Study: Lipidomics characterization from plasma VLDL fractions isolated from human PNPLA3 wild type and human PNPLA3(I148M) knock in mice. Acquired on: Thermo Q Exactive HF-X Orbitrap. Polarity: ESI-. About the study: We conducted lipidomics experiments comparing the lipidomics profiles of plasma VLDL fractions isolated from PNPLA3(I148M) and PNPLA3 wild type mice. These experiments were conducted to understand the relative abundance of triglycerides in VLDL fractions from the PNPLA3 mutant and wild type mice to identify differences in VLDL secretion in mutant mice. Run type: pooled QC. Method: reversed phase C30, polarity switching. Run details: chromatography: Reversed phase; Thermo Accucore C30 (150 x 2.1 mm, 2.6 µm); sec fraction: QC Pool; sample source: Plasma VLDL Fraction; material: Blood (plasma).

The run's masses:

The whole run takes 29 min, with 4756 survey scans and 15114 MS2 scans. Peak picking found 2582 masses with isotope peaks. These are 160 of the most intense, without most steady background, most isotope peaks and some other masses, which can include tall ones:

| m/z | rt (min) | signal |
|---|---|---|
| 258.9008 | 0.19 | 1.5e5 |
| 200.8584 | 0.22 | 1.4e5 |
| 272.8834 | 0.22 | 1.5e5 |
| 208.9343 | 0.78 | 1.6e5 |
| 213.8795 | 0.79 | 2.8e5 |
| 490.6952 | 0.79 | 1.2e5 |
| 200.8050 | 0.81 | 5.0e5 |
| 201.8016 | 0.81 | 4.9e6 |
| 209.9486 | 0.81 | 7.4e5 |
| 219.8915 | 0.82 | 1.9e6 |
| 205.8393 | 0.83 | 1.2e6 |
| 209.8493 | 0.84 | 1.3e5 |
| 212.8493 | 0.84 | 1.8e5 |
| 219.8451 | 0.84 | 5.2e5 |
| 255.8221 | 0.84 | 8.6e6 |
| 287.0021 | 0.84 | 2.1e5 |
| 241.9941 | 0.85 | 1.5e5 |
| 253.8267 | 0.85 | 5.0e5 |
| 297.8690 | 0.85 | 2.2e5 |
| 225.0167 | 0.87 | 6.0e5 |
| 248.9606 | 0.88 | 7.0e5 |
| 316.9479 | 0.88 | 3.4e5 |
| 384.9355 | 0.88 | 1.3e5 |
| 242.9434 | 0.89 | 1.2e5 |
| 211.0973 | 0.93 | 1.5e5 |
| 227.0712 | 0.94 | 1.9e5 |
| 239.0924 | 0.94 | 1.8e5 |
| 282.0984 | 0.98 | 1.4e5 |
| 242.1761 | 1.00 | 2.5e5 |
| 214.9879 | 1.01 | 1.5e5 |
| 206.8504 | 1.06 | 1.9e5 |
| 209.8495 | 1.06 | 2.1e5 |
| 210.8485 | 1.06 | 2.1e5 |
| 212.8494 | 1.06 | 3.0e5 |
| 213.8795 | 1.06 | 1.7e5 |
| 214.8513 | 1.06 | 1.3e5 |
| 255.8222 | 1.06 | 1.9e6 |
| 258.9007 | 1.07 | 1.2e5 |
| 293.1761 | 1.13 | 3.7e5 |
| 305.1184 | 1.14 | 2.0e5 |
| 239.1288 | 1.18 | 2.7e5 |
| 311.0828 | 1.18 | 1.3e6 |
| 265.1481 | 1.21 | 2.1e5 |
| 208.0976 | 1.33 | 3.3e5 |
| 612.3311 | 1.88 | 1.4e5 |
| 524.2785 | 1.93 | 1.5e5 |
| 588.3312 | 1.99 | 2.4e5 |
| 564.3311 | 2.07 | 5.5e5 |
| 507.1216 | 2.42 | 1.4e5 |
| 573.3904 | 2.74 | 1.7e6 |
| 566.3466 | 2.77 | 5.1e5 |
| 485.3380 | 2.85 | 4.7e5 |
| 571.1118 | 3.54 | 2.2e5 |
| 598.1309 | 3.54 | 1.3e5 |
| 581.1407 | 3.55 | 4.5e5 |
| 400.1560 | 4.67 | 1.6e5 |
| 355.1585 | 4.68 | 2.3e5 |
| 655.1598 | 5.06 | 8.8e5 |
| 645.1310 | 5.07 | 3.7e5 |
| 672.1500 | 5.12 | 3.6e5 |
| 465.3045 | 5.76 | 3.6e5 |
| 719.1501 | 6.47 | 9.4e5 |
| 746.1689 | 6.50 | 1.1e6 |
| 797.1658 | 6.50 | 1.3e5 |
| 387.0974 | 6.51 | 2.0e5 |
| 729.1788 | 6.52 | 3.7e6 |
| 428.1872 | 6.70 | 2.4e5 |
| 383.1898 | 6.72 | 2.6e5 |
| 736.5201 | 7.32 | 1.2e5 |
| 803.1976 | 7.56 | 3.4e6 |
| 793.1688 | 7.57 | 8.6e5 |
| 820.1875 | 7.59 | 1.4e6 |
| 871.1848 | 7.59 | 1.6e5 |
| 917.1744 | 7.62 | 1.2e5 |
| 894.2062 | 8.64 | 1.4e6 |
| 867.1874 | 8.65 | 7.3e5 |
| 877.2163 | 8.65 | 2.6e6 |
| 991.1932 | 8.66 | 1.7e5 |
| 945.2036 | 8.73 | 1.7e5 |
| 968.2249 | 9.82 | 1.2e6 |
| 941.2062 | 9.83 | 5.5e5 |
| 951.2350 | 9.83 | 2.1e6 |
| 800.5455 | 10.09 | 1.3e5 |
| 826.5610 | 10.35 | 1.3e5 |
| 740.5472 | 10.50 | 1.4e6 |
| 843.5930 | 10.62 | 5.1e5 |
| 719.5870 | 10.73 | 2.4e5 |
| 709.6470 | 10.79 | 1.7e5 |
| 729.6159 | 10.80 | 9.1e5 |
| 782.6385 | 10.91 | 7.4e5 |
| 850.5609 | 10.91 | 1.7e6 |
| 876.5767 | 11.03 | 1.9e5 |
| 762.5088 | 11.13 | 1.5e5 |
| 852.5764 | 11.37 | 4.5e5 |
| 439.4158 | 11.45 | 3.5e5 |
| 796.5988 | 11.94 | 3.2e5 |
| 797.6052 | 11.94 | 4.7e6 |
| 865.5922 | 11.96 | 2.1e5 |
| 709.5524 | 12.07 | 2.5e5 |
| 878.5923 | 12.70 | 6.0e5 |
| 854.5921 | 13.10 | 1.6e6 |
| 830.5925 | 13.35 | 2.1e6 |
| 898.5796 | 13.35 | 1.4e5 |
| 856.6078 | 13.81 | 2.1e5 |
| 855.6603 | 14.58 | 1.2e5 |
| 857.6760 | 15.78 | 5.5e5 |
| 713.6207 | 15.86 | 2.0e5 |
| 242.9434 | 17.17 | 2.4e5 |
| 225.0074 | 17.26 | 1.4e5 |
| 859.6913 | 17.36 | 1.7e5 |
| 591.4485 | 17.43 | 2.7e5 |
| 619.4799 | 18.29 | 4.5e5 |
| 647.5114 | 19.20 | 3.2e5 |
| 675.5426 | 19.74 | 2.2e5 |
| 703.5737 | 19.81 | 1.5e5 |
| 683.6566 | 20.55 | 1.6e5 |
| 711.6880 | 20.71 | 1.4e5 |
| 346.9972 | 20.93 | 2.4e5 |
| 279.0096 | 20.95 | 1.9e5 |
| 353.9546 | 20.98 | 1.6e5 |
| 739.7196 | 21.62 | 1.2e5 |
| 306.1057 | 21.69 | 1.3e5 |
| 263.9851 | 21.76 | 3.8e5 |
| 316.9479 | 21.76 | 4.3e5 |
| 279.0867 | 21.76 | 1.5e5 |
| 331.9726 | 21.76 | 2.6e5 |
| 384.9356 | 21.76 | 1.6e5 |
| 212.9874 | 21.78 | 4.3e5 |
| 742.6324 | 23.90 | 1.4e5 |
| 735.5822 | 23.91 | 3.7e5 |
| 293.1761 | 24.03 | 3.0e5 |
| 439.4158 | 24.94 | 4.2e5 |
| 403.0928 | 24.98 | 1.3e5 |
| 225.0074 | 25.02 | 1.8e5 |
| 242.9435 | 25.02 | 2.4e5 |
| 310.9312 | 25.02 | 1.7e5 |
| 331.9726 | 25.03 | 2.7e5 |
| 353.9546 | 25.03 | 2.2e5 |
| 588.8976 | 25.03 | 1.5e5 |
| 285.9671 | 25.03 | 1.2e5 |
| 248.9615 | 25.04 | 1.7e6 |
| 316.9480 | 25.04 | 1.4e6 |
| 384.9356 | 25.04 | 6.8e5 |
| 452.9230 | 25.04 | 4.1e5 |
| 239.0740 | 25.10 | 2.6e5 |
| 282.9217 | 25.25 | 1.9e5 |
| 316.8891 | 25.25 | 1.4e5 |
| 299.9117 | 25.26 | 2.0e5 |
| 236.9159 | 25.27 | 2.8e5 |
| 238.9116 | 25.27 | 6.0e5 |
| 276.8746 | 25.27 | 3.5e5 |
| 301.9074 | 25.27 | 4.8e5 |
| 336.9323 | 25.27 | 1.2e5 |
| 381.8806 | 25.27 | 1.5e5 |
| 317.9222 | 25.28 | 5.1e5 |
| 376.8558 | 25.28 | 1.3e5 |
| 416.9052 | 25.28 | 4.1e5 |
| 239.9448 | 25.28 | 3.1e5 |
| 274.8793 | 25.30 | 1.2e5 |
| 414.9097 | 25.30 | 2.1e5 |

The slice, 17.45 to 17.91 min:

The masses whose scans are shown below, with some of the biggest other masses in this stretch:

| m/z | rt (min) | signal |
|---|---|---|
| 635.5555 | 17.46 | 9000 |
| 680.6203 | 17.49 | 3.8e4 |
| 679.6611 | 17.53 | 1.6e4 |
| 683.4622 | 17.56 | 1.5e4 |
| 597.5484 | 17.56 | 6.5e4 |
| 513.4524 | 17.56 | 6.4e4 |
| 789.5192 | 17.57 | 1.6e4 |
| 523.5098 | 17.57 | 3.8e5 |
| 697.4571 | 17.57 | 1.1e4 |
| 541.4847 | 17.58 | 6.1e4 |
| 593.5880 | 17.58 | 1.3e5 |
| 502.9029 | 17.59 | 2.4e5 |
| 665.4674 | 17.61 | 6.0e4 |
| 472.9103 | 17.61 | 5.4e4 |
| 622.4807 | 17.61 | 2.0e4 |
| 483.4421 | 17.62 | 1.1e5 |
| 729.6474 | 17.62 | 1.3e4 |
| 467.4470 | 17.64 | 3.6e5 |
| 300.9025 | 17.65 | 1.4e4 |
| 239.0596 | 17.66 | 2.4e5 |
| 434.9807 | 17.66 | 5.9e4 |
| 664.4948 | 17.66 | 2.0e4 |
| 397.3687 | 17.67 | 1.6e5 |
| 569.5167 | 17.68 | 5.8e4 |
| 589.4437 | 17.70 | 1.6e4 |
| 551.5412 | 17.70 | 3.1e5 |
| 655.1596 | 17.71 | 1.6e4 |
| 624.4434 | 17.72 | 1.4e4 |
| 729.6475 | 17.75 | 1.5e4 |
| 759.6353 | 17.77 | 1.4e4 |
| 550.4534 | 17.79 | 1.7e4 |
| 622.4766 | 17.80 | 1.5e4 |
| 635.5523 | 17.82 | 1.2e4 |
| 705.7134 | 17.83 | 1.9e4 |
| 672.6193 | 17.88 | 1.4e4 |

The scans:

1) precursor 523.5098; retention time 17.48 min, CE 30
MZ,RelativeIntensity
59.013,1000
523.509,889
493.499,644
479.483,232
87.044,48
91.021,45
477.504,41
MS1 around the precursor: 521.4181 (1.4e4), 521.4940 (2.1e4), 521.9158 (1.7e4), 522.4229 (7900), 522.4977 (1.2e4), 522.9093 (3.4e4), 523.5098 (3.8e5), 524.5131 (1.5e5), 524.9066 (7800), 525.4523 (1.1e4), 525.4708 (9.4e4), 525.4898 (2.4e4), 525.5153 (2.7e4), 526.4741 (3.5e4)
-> Ion formula C34H67O3-; adduct and structure open.

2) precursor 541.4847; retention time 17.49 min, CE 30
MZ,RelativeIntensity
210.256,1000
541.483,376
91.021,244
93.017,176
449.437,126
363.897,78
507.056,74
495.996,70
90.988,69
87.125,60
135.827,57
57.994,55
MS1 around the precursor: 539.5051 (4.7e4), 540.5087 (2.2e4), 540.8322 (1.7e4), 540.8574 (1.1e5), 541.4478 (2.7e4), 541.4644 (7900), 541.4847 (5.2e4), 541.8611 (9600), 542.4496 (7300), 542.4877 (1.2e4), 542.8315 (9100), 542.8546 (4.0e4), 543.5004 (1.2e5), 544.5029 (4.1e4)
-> Ion formula C33H65O5-; adduct and structure open. Another ion of the same compound would help confirm this. Some main peaks are unassigned, so the spectrum may be mixed.

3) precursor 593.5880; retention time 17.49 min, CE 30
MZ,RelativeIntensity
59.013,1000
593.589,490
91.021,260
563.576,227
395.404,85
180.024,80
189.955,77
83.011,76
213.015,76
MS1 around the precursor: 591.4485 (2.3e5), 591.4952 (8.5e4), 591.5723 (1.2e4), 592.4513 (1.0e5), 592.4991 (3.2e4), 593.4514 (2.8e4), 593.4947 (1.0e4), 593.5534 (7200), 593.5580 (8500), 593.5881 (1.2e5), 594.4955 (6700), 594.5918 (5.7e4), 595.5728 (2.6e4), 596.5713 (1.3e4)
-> Tentative composition C39H77O3-.
Assigned peaks:
  59.013 C2H3O2-
  563.576 C38H75O2- (loss of CH2O)
  593.589 C39H77O3- (precursor)

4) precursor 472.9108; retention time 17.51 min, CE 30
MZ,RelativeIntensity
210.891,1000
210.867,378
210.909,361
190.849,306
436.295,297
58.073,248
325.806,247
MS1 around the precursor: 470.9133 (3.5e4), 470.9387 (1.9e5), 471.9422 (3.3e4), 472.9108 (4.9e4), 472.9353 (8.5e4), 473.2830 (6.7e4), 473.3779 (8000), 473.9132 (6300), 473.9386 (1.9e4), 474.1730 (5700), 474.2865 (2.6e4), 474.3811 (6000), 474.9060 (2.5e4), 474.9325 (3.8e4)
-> Reads as inorganic or metal-containing ion. The spectrum may be mixed.

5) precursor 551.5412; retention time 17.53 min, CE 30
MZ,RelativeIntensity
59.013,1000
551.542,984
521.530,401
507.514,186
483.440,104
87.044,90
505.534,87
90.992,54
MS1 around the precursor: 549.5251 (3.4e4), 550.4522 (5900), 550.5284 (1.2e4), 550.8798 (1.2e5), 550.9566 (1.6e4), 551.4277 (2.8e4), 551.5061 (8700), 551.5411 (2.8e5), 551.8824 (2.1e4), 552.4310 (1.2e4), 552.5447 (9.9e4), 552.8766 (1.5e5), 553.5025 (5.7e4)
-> Ion formula C36H71O3-; adduct and structure open.

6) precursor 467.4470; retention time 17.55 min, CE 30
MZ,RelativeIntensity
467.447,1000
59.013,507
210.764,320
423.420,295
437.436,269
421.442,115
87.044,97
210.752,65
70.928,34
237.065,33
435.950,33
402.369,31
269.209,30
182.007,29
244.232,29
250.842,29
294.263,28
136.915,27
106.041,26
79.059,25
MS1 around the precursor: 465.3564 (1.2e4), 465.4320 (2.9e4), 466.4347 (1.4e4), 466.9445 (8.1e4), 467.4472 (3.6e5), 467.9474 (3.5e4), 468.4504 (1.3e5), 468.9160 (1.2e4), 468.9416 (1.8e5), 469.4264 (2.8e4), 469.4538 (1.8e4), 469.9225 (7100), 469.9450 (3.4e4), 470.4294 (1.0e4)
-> Ion formula C30H59O3-; adduct and structure open. A better scan would help confirm this.

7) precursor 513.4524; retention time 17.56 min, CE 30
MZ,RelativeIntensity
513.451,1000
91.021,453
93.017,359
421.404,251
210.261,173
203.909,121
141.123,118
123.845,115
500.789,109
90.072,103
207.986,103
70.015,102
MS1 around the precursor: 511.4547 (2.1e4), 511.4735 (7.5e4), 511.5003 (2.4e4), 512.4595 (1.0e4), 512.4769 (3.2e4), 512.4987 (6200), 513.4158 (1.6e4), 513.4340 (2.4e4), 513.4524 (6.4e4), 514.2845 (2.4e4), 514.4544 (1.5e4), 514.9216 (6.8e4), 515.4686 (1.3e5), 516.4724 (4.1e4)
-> Tentative composition C31H61O5-. Another ion of the same compound would help confirm this. Some main peaks are unassigned, so the spectrum may be mixed.

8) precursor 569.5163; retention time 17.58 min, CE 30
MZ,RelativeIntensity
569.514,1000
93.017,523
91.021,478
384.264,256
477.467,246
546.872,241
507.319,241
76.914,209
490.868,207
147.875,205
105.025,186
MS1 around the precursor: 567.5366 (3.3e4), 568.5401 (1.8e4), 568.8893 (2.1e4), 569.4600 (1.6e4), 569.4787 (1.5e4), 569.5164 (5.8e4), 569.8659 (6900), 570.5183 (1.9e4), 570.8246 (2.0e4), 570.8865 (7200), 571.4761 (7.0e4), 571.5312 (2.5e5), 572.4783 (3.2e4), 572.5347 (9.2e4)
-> Ion formula C35H69O5-; adduct and structure open. Another ion of the same compound would help confirm this. Some main peaks are unassigned, so the spectrum may be mixed.

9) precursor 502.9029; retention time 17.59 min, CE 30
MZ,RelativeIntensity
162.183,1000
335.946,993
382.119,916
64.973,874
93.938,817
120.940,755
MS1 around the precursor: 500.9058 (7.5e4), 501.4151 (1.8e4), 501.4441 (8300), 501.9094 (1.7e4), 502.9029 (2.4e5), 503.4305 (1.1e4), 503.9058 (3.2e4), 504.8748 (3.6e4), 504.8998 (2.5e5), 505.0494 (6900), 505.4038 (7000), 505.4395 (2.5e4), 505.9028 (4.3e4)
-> Reads as inorganic or metal-containing ion.

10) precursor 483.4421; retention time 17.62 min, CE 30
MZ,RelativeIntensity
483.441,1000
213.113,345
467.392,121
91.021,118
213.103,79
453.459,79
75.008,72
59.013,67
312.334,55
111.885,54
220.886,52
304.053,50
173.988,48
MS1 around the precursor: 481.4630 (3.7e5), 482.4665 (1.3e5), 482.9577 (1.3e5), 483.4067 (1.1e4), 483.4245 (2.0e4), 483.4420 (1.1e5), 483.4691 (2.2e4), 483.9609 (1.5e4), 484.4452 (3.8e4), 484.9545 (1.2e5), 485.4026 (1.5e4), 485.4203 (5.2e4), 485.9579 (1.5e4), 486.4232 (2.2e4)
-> Tentative composition C30H59O4-. The spectrum may be mixed.

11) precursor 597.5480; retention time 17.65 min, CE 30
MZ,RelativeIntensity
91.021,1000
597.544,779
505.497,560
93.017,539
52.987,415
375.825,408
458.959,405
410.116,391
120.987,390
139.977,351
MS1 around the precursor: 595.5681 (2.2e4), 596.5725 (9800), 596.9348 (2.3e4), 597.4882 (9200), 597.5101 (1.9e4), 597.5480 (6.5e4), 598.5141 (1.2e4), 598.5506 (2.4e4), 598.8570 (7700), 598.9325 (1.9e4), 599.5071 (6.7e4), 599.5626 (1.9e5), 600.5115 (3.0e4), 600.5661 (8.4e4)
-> Tentative composition C37H73O5-. Another ion of the same compound would help confirm this. Some main peaks are unassigned, so the spectrum may be mixed.

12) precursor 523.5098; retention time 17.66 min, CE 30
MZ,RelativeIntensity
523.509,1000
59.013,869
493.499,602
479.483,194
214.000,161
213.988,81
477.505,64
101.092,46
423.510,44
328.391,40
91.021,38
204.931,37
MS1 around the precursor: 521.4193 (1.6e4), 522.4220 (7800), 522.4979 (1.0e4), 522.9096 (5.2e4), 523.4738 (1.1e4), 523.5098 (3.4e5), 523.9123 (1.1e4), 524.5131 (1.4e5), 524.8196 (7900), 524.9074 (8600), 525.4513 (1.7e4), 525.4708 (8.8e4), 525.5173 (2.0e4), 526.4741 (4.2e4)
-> Ion formula C34H67O3-; adduct and structure open.

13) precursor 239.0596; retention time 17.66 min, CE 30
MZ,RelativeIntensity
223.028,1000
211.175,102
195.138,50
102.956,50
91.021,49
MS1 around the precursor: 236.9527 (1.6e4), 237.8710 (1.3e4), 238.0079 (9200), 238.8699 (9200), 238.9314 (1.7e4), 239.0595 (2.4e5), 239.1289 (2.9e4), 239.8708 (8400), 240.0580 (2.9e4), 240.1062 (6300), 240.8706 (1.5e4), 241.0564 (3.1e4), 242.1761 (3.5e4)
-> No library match. Formula candidates: C11H12ClN2O2- 0.36; C8H15O6S- 0.15.

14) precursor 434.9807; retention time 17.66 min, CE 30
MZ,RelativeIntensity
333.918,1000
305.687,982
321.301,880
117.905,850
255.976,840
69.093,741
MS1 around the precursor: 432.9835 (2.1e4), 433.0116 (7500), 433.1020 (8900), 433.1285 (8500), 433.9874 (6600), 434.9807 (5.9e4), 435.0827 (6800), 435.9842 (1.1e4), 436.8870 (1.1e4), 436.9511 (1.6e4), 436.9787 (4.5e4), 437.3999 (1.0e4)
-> Reads as inorganic or metal-containing ion.

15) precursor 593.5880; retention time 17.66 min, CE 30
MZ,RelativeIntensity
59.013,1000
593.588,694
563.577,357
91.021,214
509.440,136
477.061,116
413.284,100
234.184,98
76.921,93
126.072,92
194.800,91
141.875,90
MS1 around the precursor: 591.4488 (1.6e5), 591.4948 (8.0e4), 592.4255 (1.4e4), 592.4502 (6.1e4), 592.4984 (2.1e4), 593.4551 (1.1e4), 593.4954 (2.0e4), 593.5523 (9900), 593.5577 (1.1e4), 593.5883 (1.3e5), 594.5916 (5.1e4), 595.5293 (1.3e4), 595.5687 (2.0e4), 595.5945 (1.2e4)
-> Tentative composition C39H77O3-.

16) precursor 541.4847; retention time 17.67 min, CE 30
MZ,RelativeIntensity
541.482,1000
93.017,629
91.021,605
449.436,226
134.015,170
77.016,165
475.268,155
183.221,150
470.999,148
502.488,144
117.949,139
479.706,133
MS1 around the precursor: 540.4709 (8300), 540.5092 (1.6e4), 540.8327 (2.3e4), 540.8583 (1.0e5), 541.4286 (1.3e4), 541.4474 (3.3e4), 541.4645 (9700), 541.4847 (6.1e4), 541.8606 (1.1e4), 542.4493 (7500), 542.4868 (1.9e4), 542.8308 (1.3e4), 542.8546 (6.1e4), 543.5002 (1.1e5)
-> Ion formula C33H65O5-; adduct and structure open. Another ion of the same compound would help confirm this. Some main peaks are unassigned, so the spectrum may be mixed. The spectrum may be mixed.

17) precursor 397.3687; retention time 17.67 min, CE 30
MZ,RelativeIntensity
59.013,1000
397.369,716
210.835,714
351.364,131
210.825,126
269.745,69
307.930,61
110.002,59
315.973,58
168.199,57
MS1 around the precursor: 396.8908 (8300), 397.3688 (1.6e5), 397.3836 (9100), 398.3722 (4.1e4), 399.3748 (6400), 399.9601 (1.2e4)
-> Ion formula C25H49O3-; adduct and structure open.

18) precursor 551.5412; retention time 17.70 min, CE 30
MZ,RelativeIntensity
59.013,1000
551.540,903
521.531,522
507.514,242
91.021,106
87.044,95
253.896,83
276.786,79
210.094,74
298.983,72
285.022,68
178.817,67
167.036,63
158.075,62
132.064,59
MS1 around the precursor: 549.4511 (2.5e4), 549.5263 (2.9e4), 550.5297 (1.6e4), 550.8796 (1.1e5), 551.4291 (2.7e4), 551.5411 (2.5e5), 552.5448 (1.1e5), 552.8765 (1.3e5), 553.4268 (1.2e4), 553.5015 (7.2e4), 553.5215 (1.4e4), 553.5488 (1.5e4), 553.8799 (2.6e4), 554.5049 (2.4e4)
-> Ion formula C36H71O3-; adduct and structure open.

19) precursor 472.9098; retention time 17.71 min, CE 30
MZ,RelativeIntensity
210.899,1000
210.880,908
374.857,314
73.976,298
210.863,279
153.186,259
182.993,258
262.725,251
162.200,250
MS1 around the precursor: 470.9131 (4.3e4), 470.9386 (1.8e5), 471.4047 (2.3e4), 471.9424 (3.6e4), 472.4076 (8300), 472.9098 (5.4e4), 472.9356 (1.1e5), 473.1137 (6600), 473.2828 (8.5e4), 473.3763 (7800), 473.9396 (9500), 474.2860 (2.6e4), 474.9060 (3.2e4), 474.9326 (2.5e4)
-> Reads as inorganic or metal-containing ion. The spectrum may be mixed.

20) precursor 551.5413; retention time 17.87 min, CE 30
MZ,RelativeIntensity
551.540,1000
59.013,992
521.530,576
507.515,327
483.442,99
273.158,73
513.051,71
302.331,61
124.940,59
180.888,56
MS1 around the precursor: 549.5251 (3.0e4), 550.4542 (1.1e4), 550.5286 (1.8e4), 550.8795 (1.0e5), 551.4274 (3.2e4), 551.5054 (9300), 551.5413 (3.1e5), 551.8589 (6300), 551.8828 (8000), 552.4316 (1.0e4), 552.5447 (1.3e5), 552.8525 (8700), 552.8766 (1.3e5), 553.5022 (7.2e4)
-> Ion formula C36H71O3-; adduct and structure open.

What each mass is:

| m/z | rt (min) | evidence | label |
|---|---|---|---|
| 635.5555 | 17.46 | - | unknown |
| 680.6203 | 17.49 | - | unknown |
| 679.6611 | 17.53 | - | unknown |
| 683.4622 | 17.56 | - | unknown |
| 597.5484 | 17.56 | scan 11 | tentatively C37H73O5- (the spectrum may be mixed) |
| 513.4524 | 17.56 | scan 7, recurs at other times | tentatively C31H61O5- (the spectrum may be mixed) (perhaps background, or a peak's tail) |
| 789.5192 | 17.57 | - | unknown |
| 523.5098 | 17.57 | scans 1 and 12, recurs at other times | probably C34H67O3- (perhaps background, or a peak's tail) |
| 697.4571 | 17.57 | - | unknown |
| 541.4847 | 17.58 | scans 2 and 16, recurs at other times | probably C33H65O5- (the spectrum may be mixed) (perhaps background, or a peak's tail) |
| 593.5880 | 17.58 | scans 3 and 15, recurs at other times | tentatively C39H77O3- (perhaps background, or a peak's tail) |
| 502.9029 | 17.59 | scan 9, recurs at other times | probably an inorganic or metal-containing ion (perhaps background, or a peak's tail) |
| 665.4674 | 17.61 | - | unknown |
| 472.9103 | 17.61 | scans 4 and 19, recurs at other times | probably an inorganic or metal-containing ion (perhaps background, or a peak's tail) |
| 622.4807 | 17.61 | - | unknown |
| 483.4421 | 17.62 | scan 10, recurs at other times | tentatively C30H59O4- (the spectrum may be mixed) (perhaps background, or a peak's tail) |
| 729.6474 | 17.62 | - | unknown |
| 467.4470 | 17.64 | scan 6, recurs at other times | probably C30H59O3- (perhaps background, or a peak's tail) |
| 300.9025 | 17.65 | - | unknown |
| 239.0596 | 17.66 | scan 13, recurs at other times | unknown (perhaps background, or a peak's tail) |
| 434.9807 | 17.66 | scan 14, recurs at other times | probably an inorganic or metal-containing ion (perhaps background, or a peak's tail) |
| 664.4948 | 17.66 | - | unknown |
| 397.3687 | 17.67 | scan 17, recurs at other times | probably C25H49O3- (perhaps background, or a peak's tail) |
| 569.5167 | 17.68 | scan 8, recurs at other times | probably C35H69O5- (the spectrum may be mixed) (perhaps background, or a peak's tail) |
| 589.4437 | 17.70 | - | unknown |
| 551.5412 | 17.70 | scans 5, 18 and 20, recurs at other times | probably C36H71O3- (perhaps background, or a peak's tail) |
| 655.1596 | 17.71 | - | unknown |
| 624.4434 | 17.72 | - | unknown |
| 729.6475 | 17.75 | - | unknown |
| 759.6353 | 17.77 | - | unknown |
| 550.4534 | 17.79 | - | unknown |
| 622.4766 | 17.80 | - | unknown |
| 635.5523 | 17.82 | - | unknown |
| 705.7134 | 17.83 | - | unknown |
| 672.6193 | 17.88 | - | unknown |